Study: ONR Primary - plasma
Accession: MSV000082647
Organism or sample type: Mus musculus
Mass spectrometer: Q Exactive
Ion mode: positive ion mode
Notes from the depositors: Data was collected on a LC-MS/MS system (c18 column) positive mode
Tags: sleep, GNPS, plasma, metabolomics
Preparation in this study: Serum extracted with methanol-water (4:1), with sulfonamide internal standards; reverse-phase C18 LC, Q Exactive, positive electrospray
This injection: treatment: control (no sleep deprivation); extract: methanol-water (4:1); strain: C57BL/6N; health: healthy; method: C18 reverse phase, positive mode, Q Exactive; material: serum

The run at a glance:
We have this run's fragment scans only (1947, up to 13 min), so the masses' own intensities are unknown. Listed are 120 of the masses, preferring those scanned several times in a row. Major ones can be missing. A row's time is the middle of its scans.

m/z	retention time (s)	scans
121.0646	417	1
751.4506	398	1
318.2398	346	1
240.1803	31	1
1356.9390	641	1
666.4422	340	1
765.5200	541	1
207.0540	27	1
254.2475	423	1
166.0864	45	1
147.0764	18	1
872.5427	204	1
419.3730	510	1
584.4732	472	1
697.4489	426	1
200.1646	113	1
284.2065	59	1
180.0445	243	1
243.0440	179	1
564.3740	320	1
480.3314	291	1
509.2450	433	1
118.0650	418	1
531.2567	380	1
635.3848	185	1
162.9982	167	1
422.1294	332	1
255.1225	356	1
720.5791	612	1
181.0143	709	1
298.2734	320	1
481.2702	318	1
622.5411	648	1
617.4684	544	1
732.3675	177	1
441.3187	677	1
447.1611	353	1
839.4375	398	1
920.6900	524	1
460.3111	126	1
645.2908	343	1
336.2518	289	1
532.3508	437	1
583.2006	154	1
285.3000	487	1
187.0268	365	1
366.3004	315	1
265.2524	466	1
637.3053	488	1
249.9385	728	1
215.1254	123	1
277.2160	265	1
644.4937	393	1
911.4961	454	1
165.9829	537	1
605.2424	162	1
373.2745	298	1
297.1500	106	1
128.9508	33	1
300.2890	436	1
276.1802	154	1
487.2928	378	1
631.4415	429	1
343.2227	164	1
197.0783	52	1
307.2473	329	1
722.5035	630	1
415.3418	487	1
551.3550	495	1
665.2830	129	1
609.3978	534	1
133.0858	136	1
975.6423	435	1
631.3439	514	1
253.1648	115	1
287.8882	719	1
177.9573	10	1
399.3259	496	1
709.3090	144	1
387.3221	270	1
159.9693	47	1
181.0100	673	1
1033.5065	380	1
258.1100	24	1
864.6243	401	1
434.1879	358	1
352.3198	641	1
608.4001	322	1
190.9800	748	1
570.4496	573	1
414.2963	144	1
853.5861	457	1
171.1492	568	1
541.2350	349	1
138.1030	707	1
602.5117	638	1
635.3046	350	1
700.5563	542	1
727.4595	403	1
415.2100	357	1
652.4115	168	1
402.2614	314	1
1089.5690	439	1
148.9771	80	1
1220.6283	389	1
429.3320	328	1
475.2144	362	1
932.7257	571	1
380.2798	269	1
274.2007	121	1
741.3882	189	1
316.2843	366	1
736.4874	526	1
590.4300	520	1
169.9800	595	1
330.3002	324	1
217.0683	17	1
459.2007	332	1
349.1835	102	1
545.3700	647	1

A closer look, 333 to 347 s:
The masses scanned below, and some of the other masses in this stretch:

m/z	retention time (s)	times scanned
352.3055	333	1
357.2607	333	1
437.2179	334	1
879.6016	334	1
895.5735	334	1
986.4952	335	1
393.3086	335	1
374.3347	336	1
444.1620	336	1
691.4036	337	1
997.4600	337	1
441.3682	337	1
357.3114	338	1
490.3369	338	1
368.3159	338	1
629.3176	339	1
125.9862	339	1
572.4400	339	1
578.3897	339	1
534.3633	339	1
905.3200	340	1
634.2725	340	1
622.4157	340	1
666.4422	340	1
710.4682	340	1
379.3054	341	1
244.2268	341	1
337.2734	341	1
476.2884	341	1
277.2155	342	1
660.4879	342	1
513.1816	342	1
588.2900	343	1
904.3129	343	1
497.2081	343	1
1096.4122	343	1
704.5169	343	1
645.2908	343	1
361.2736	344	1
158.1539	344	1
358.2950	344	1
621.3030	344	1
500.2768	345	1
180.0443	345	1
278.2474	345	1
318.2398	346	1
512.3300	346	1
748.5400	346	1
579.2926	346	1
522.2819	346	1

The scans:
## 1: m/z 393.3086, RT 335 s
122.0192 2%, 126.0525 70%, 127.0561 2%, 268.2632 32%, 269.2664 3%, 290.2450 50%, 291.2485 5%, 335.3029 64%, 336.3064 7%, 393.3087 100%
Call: [M+Na]+ of C21H42N2O3; probably Myristamidopropyl betaine, CCCCCCCCCCCCCC(=O)NCCC[N+](C)(C)CC(=O)[O-] or a near isomer. (p = 0.74).
Peak formulas, by exact mass: 126.0525 C4H9NNaO2+; 268.2632 C17H34NO+; 290.2450 C17H33NNaO+; 335.3029 C19H40N2NaO+ loss of C2H2O2; 393.3087 C21H42N2NaO3+ (precursor)

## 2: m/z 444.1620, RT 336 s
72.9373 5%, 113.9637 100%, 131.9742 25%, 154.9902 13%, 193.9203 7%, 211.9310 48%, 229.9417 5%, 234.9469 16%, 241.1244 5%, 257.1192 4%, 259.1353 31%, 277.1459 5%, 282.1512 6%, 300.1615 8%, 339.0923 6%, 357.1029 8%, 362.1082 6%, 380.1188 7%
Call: Reads as iron adduct ion (FeC18H34N3O4S+). (p = 0.55)

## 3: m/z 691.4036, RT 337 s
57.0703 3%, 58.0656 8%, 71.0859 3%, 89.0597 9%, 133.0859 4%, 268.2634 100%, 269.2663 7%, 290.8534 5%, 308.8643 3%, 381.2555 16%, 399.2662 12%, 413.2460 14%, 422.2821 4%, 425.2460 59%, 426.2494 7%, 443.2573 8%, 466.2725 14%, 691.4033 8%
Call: By mass alone: 89.0597 C4H9O2+, 58.0656 C3H8N+. No confident formula. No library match.

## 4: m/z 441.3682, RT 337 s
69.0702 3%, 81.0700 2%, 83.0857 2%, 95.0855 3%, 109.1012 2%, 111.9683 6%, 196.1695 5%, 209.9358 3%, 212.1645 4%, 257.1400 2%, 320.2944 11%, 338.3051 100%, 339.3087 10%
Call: [M+H]+ of C25H48N2O4; a weak lead is CCCCCCC(O)CC=CCCCCCCCC(=O)NCCC[N+](C)(C)CC(=O)[O-] or something close to it. (p = 0.51). Class: Carboxylic acids and derivatives.
Chance of each structure for C25H48N2O4 [M+H]+: CCCCCCC(O)CC=CCCCCCCCC(=O)NCCC[N+](C)(C)CC(=O)[O-], p=0.34; CCCCC=CCCCCCCCCCC(O)CC(=O)NCCC[N+](C)(C)CC(=O)[O-] (in silico), p=0.07; not listed, p=0.59
Peak formulas, by exact mass: 196.1695 C12H22NO+; 212.1645 C12H22NO2+; 320.2944 C21H38NO+; 338.3051 C21H40NO2+

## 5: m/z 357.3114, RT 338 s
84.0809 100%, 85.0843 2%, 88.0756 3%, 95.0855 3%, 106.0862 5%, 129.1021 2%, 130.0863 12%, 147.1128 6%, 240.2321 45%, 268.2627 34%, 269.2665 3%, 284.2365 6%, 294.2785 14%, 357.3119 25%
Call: C20H41N2O3+; most likely C20H40N2O3 as [M+H]+. No structure assigned. (p = 0.92). Class: Carboxylic acids and derivatives.
Chance of each structure for C20H40N2O3 [M+H]+: N6-myristoyl lysine, CCCCCCCCCCCCCC(=O)NCCCCC(N)C(=O)O, p=0.13; Lys-C14:0, CCCCCCCCCCCCCC(=O)NC(CCCCN)C(=O)O, p=0.13; not listed, p=0.74
Peak formulas, by exact mass: 84.0809 C5H10N+; 106.0862 C4H12NO2+; 130.0863 C6H12NO2+; 147.1128 C6H15N2O2+; 240.2321 C15H30NO+; 268.2627 C17H34NO+ loss of C3H7NO2; 294.2785 C19H36NO+ loss of CH5NO2; 357.3119 C20H41N2O3+ (precursor)

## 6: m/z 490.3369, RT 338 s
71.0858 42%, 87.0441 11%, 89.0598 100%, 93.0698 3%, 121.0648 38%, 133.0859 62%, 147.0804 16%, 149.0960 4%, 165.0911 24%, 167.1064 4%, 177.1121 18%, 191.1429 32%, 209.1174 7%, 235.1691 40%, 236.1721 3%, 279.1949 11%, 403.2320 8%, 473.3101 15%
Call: C25H48NO8+; most likely C25H44O8 as [M+NH4]+. No structure assigned. (p = 0.98).
Chance of each structure for C25H44O8 [M+NH4]+: CCC(C)(C)c1ccc(OCCOCCOCCOCCOCCOCCOCCO)cc1 (in silico), p=0.12; not listed, p=0.88
Peak formulas, by exact mass: 71.0858 C5H11+; 87.0441 C4H7O2+; 89.0598 C4H9O2+; 121.0648 C8H9O+; 147.0804 C10H11O+; 165.0911 C10H13O2+; 167.1064 C10H15O2+; 177.1121 C8H17O4+; 191.1429 C13H19O+; 209.1174 C12H17O3+; 235.1691 C15H23O2+; 403.2320 C20H35O8+ loss of C5H13N; 473.3101 C25H45O8+ loss of NH3

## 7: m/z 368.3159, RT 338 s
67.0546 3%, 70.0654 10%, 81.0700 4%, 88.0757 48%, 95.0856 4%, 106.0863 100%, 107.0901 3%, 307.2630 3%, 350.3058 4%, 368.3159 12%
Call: Lipid FA 18:2 amide of diethanolamine (C22H41NO3, [M+H]+); chains and positions are not fixed. (p = 0.97).
Peak formulas, by exact mass: 70.0654 C4H8N+; 88.0757 C4H10NO+; 95.0856 C7H11+; 106.0863 C4H12NO2+; 368.3159 C22H42NO3+ (precursor)

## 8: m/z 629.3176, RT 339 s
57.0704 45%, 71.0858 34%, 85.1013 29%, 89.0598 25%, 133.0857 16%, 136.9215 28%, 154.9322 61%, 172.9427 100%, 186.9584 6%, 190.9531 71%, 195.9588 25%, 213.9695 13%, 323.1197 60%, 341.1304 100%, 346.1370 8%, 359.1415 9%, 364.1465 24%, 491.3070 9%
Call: By mass alone: 89.0598 C4H9O2+, 85.1013 C6H13+, 71.0858 C5H11+, 57.0704 C4H9+. Often a marker: 89.0598 (polyethylene glycol unit); isomers are possible. No confident formula. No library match.

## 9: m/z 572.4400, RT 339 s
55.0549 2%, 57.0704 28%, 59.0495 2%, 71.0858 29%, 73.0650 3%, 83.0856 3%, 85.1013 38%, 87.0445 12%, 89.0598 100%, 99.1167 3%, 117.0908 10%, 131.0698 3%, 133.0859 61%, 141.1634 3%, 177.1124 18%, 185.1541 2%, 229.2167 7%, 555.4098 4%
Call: By mass alone: 117.0908 C6H13O2+, 89.0598 C4H9O2+, 87.0445 C4H7O2+, 85.1013 C6H13+, 71.0858 C5H11+, 57.0704 C4H9+. Often a marker: 89.0598 (polyethylene glycol unit); isomers are possible. No confident formula. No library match.

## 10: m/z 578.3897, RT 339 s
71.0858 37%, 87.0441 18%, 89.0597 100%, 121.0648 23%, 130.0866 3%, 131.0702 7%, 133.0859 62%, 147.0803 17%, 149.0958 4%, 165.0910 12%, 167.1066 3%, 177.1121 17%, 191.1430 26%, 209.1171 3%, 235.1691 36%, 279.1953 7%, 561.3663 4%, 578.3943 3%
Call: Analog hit: Nonoxynol-9 | CCCCCCCCCc1ccc(OCCOCCOCCOCCOCCOCCOCCOCCOCCO)cc1 | [M+NH4]+ | delta -56.0626 | -C4H8. Likely C29H52O10, observed as [M+NH4]+.
Peak formulas, by exact mass: 71.0858 C5H11+; 87.0441 C4H7O2+; 89.0597 C4H9O2+; 121.0648 C8H9O+; 131.0702 C6H11O3+; 147.0803 C10H11O+; 149.0958 C10H13O+; 165.0910 C10H13O2+; 177.1121 C8H17O4+; 191.1430 C13H19O+; 209.1171 C12H17O3+; 235.1691 C15H23O2+; 279.1953 C17H27O3+; 578.3943 C29H56NO10+ (precursor)

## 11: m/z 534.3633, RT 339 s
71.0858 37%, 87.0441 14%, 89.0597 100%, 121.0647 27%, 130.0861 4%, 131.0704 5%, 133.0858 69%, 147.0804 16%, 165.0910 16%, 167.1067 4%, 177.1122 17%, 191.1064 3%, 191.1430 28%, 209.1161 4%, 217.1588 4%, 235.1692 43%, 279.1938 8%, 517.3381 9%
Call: C27H52NO9+; most likely C27H48O9 as [M+NH4]+. No structure assigned. (p = 0.86).
Peak formulas, by exact mass: 71.0858 C5H11+; 87.0441 C4H7O2+; 89.0597 C4H9O2+; 121.0647 C8H9O+; 131.0704 C6H11O3+; 147.0804 C10H11O+; 165.0910 C10H13O2+; 167.1067 C10H15O2+; 177.1122 C8H17O4+; 191.1430 C13H19O+; 235.1692 C15H23O2+; 517.3381 C27H49O9+ loss of NH3

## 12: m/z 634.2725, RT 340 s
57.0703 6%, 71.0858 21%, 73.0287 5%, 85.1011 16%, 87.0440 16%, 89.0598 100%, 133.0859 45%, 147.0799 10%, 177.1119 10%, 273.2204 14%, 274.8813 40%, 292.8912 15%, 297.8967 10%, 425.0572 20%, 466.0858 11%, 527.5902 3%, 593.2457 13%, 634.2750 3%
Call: By mass alone: 89.0598 C4H9O2+, 87.0440 C4H7O2+, 85.1011 C6H13+, 73.0287 C3H5O2+, 71.0858 C5H11+, 57.0703 C4H9+. Often a marker: 89.0598 (polyethylene glycol unit); isomers are possible. No confident formula. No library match.

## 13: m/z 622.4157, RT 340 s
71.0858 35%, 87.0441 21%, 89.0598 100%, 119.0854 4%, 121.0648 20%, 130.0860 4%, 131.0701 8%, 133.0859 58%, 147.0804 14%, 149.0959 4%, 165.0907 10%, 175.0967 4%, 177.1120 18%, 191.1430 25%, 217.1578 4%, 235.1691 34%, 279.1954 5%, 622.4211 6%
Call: C31H60NO11+; most likely C31H56O11 as [M+NH4]+. No structure assigned. (p = 0.86).
Chance of each structure for C31H56O11 [M+NH4]+: CCC(C)(C)c1ccc(OCCOCCOCCOCCOCCOCCOCCOCCOCCOCCO)cc1 (in silico), p=0.15; not listed, p=0.85
Peak formulas, by exact mass: 71.0858 C5H11+; 87.0441 C4H7O2+; 89.0598 C4H9O2+; 121.0648 C8H9O+; 131.0701 C6H11O3+; 147.0804 C10H11O+; 149.0959 C10H13O+; 165.0907 C10H13O2+; 175.0967 C8H15O4+; 177.1120 C8H17O4+; 191.1430 C13H19O+; 235.1691 C15H23O2+; 279.1954 C17H27O3+; 622.4211 C31H60NO11+ (precursor)

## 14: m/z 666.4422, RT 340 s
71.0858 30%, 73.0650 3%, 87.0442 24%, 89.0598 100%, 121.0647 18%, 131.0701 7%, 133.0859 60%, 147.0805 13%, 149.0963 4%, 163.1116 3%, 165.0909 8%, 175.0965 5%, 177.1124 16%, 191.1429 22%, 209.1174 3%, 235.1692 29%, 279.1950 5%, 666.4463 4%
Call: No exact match. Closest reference: Nonoxynol-9, CCCCCCCCCc1ccc(OCCOCCOCCOCCOCCOCCOCCOCCOCCO)cc1 ([M+NH4]+ 634.4525), shifted by +31.9898 (+O2). Likely C33H60O12, observed as [M+NH4]+. Treat the relationship as a lead only.
Peak formulas, by exact mass: 71.0858 C5H11+; 87.0442 C4H7O2+; 89.0598 C4H9O2+; 121.0647 C8H9O+; 131.0701 C6H11O3+; 147.0805 C10H11O+; 149.0963 C10H13O+; 163.1116 C11H15O+; 165.0909 C10H13O2+; 175.0965 C8H15O4+; 177.1124 C8H17O4+; 209.1174 C12H17O3+; 279.1950 C17H27O3+; 666.4463 C33H64NO12+ (precursor)

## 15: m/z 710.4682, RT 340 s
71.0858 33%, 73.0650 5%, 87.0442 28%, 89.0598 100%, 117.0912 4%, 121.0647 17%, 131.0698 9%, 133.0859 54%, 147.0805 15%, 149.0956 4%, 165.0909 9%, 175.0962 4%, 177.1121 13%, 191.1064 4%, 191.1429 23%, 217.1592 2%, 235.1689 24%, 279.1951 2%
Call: C35H68NO13+; most likely C35H64O13 as [M+NH4]+. No structure assigned. (p = 0.98).
Chance of each structure for C35H64O13 [M+NH4]+: CCC(C)(C)c1ccc(OCCOCCOCCOCCOCCOCCOCCOCCOCCOCCOCCOCCO)cc1 (in silico), p=0.19; not listed, p=0.81
Peak formulas, by exact mass: 71.0858 C5H11+; 73.0650 C4H9O+; 87.0442 C4H7O2+; 89.0598 C4H9O2+; 121.0647 C8H9O+; 131.0698 C6H11O3+; 147.0805 C10H11O+; 165.0909 C10H13O2+; 177.1121 C8H17O4+; 191.1429 C13H19O+; 235.1689 C15H23O2+

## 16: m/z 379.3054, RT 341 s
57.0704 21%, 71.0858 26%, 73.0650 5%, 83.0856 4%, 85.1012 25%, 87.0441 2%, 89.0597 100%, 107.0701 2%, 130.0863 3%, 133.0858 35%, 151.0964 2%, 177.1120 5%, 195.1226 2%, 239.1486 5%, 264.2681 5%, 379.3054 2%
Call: The ion is C20H43O6+. (p = 1.00). Class: Organooxygen compounds.
Peak formulas, by exact mass: 57.0704 C4H9+; 71.0858 C5H11+; 73.0650 C4H9O+; 85.1012 C6H13+; 89.0597 C4H9O2+; 177.1120 C8H17O4+; 239.1486 C10H23O6+; 379.3054 C20H43O6+ (precursor)

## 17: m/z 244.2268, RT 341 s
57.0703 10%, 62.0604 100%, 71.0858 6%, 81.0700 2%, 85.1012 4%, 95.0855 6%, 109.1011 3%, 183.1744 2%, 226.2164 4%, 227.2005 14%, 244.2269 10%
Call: [M+H]+ of N-lauroylethanolamine (C14H29NO2); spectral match. CCCCCCCCCCCC(=O)NCCO Branching and double-bond position are not determined by this spectrum.
Peak formulas, by exact mass: 57.0703 C4H9+; 62.0604 C2H8NO+; 71.0858 C5H11+; 81.0700 C6H9+; 95.0855 C7H11+; 109.1011 C8H13+; 183.1744 C12H23O+ loss of C2H7NO; 226.2164 C14H28NO+ loss of H2O; 227.2005 C14H27O2+ loss of NH3; 244.2269 C14H30NO2+ (precursor)

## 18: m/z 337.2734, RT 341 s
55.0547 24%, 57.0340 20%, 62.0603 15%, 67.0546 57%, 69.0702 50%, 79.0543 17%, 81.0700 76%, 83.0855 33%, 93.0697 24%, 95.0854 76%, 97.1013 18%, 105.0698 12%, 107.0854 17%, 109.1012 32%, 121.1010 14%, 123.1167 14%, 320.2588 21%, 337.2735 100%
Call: The ion is C21H37O3+. (p = 1.00).
Peak formulas, by exact mass: 55.0547 C4H7+; 57.0340 C3H5O+; 67.0546 C5H7+; 69.0702 C5H9+; 79.0543 C6H7+; 81.0700 C6H9+; 83.0855 C6H11+; 93.0697 C7H9+; 95.0854 C7H11+; 97.1013 C7H13+; 105.0698 C8H9+; 107.0854 C8H11+; 109.1012 C8H13+; 121.1010 C9H13+; 123.1167 C9H15+; 337.2735 C21H37O3+ (precursor)

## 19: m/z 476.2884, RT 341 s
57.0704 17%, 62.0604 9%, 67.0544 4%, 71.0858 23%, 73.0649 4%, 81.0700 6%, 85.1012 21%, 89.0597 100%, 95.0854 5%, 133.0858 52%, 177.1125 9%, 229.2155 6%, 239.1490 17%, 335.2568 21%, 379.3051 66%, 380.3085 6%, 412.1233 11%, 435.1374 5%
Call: Best ion formula, uncertain: C20H46NO9S+. (p = 0.56).
Chance of each structure for C20H42O9S [M+NH4]+: CCCCCCCCCCOCCOCCOCCOCCOCCOS(=O)(=O)O, p=0.39; not listed, p=0.61
Peak formulas, by exact mass: 57.0704 C4H9+; 67.0544 C5H7+; 71.0858 C5H11+; 73.0649 C4H9O+; 81.0700 C6H9+; 85.1012 C6H13+; 89.0597 C4H9O2+; 95.0854 C7H11+; 177.1125 C8H17O4+; 229.2155 C14H29O2+; 239.1490 C10H23O6+; 379.3051 C20H43O6+ loss of H3NO3S

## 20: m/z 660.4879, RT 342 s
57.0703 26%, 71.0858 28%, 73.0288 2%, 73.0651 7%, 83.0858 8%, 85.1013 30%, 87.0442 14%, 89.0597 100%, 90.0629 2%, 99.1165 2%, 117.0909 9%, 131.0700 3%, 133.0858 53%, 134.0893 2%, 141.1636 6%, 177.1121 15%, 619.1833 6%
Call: [M+NH4]+ of C32H66O12; a weak lead is CCCCCCCCCCOCCOCCOCCOCCOCCOCCOCCOCCOCCOCCOCCO or something close to it. (p = 0.53). Class: Organooxygen compounds.
Chance of each structure for C32H66O12 [M+NH4]+: CCCCCCCCCCOCCOCCOCCOCCOCCOCCOCCOCCOCCOCCOCCO, p=0.36; not listed, p=0.64
Peak formulas, by exact mass: 57.0703 C4H9+; 71.0858 C5H11+; 73.0651 C4H9O+; 83.0858 C6H11+; 85.1013 C6H13+; 87.0442 C4H7O2+; 89.0597 C4H9O2+; 117.0909 C6H13O2+; 141.1636 C10H21+; 177.1121 C8H17O4+

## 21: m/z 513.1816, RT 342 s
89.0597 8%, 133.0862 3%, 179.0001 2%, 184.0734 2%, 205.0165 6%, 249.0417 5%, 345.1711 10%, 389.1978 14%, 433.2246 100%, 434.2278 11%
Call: Mass differences fit SO3 to 433.2246. By mass alone: 89.0597 C4H9O2+. No confident formula. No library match.

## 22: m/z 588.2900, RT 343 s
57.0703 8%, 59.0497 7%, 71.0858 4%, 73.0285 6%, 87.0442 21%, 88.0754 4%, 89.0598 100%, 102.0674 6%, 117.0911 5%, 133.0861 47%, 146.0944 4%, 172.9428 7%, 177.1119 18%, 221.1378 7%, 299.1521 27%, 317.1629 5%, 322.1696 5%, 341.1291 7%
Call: By mass alone: 117.0911 C6H13O2+, 89.0598 C4H9O2+, 87.0442 C4H7O2+, 73.0285 C3H5O2+, 59.0497 C3H7O+, 57.0703 C4H9+. Often a marker: 89.0598 (polyethylene glycol unit); isomers are possible. No confident formula. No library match.

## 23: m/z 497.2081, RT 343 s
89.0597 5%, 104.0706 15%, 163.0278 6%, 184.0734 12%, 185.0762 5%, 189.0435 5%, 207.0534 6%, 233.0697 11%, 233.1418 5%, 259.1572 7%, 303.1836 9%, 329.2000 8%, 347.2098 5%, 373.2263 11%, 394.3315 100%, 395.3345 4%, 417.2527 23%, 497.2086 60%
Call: Mass differences fit SO3 to 417.2527. By mass alone: 104.0706 C4H10NO2+. No confident formula. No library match.

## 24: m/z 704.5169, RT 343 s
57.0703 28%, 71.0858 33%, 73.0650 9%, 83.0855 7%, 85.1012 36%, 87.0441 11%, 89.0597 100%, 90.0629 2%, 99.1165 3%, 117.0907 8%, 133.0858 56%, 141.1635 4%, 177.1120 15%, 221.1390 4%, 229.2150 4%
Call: [M+NH4]+ of C34H70O13; a weak lead is CCCCCCCCCCOCCOCCOCCOCCOCCOCCOCCOCCOCCOCCOCCOCCO or something close to it. (p = 0.53). Class: Organooxygen compounds.
Chance of each structure for C34H70O13 [M+NH4]+: CCCCCCCCCCOCCOCCOCCOCCOCCOCCOCCOCCOCCOCCOCCOCCO, p=0.35; not listed, p=0.65
Peak formulas, by exact mass: 57.0703 C4H9+; 71.0858 C5H11+; 73.0650 C4H9O+; 83.0855 C6H11+; 85.1012 C6H13+; 87.0441 C4H7O2+; 89.0597 C4H9O2+; 117.0907 C6H13O2+; 177.1120 C8H17O4+; 221.1390 C10H21O5+

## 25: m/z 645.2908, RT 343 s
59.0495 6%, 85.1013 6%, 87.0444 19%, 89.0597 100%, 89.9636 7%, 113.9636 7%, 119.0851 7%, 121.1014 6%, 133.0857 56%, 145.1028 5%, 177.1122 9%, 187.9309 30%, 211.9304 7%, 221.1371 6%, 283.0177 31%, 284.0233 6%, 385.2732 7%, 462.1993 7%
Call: By mass alone: 121.1014 C9H13+, 119.0851 C9H11+, 89.0597 C4H9O2+, 87.0444 C4H7O2+, 85.1013 C6H13+, 59.0495 C3H7O+. Often a marker: 89.0597 (polyethylene glycol unit); isomers are possible. No confident formula. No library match.

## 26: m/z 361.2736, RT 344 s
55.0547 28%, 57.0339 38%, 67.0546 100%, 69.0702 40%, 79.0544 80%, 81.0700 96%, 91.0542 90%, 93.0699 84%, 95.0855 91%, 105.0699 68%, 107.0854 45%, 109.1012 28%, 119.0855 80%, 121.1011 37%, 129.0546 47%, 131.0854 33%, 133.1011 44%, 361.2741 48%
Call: The ion is C23H37O3+. (p = 1.00).
Peak formulas, by exact mass: 55.0547 C4H7+; 57.0339 C3H5O+; 67.0546 C5H7+; 69.0702 C5H9+; 79.0544 C6H7+; 81.0700 C6H9+; 91.0542 C7H7+; 93.0699 C7H9+; 95.0855 C7H11+; 105.0699 C8H9+; 107.0854 C8H11+; 109.1012 C8H13+; 119.0855 C9H11+; 121.1011 C9H13+; 129.0546 C6H9O3+; 131.0854 C10H11+; 361.2741 C23H37O3+ (precursor)

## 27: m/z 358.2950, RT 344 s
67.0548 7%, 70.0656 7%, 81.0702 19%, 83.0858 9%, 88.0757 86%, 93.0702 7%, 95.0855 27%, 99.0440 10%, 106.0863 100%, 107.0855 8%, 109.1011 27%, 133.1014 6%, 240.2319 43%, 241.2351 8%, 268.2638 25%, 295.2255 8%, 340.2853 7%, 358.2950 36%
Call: The ion is C20H40NO4+. (p = 1.00). Class: Fatty Acyls.
Peak formulas, by exact mass: 67.0548 C5H7+; 70.0656 C4H8N+; 81.0702 C6H9+; 83.0858 C6H11+; 88.0757 C4H10NO+; 93.0702 C7H9+; 95.0855 C7H11+; 99.0440 C5H7O2+; 106.0863 C4H12NO2+; 107.0855 C8H11+; 109.1011 C8H13+; 240.2319 C15H30NO+; 268.2638 C17H34NO+ loss of C3H6O3; 340.2853 C20H38NO3+ loss of H2O; 358.2950 C20H40NO4+ (precursor)

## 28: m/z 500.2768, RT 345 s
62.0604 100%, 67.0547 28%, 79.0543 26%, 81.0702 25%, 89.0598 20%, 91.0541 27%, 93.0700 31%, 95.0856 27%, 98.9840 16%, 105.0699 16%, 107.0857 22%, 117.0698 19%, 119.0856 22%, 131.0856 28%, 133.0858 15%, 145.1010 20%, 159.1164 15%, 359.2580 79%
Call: Level 3: LPE 20:5 | C25H42NO7P | [M+H]+.
Peak formulas, by exact mass: 62.0604 C2H8NO+; 67.0547 C5H7+; 79.0543 C6H7+; 81.0702 C6H9+; 91.0541 C7H7+; 93.0700 C7H9+; 95.0856 C7H11+; 98.9840 H4O4P+; 105.0699 C8H9+; 107.0857 C8H11+; 117.0698 C9H9+; 119.0856 C9H11+; 131.0856 C10H11+; 145.1010 C11H13+; 159.1164 C12H15+; 359.2580 C23H35O3+

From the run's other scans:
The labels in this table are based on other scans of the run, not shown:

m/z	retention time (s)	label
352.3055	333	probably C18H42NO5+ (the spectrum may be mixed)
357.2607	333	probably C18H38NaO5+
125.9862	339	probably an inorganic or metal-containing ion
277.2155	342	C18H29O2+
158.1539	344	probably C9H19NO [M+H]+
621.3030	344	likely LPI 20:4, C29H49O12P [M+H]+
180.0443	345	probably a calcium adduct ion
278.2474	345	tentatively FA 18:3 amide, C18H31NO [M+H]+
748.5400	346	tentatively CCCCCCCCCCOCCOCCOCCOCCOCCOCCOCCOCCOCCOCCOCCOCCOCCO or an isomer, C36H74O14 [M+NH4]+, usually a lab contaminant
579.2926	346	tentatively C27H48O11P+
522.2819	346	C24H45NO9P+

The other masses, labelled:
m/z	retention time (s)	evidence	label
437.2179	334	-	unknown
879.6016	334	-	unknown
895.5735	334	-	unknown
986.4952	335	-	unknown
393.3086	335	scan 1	likely Myristamidopropyl betaine or an isomer, C21H42N2O3 [M+Na]+, usually a lab contaminant
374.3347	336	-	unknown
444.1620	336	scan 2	probably an iron adduct ion
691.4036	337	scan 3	unknown
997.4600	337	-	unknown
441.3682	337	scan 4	tentatively CCCCCCC(O)CC=CCCCCCCCC(=O)NCCC[N+](C)(C)CC(=O)[O-] or an isomer, C25H48N2O4 [M+H]+
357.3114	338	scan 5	probably C20H40N2O3 [M+H]+
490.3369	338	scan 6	probably C25H44O8 [M+NH4]+, in a PEG-type series, so probably a contaminant
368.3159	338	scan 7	FA 18:2 amide of diethanolamine, C22H41NO3 [M+H]+, usually a lab contaminant
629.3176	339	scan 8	unknown
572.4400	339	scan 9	unknown
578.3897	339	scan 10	probably C29H52O10 [M+NH4]+, in a PEG-type series, so probably a contaminant
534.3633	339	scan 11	probably C27H48O9 [M+NH4]+, in a PEG-type series, so probably a contaminant
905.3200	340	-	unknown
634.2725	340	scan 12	unknown
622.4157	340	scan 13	probably C31H56O11 [M+NH4]+, in a PEG-type series, so probably a contaminant
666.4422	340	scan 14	probably C33H60O12 [M+NH4]+, in a PEG-type series, so probably a contaminant
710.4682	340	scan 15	probably C35H64O13 [M+NH4]+, in a PEG-type series, so probably a contaminant
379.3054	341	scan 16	C20H43O6+
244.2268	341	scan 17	putatively N-lauroylethanolamine or an isomer, C14H29NO2 [M+H]+
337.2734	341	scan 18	C21H37O3+
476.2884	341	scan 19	tentatively C20H46NO9S+
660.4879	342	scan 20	tentatively CCCCCCCCCCOCCOCCOCCOCCOCCOCCOCCOCCOCCOCCOCCO or an isomer, C32H66O12 [M+NH4]+, usually a lab contaminant
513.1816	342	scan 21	unknown
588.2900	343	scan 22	unknown
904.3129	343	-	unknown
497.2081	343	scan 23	unknown
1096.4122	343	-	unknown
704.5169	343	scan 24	tentatively CCCCCCCCCCOCCOCCOCCOCCOCCOCCOCCOCCOCCOCCOCCOCCO or an isomer, C34H70O13 [M+NH4]+, usually a lab contaminant
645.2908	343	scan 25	unknown
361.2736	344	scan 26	C23H37O3+
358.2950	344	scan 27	C20H40NO4+
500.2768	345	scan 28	LPE 20:5, C25H42NO7P [M+H]+
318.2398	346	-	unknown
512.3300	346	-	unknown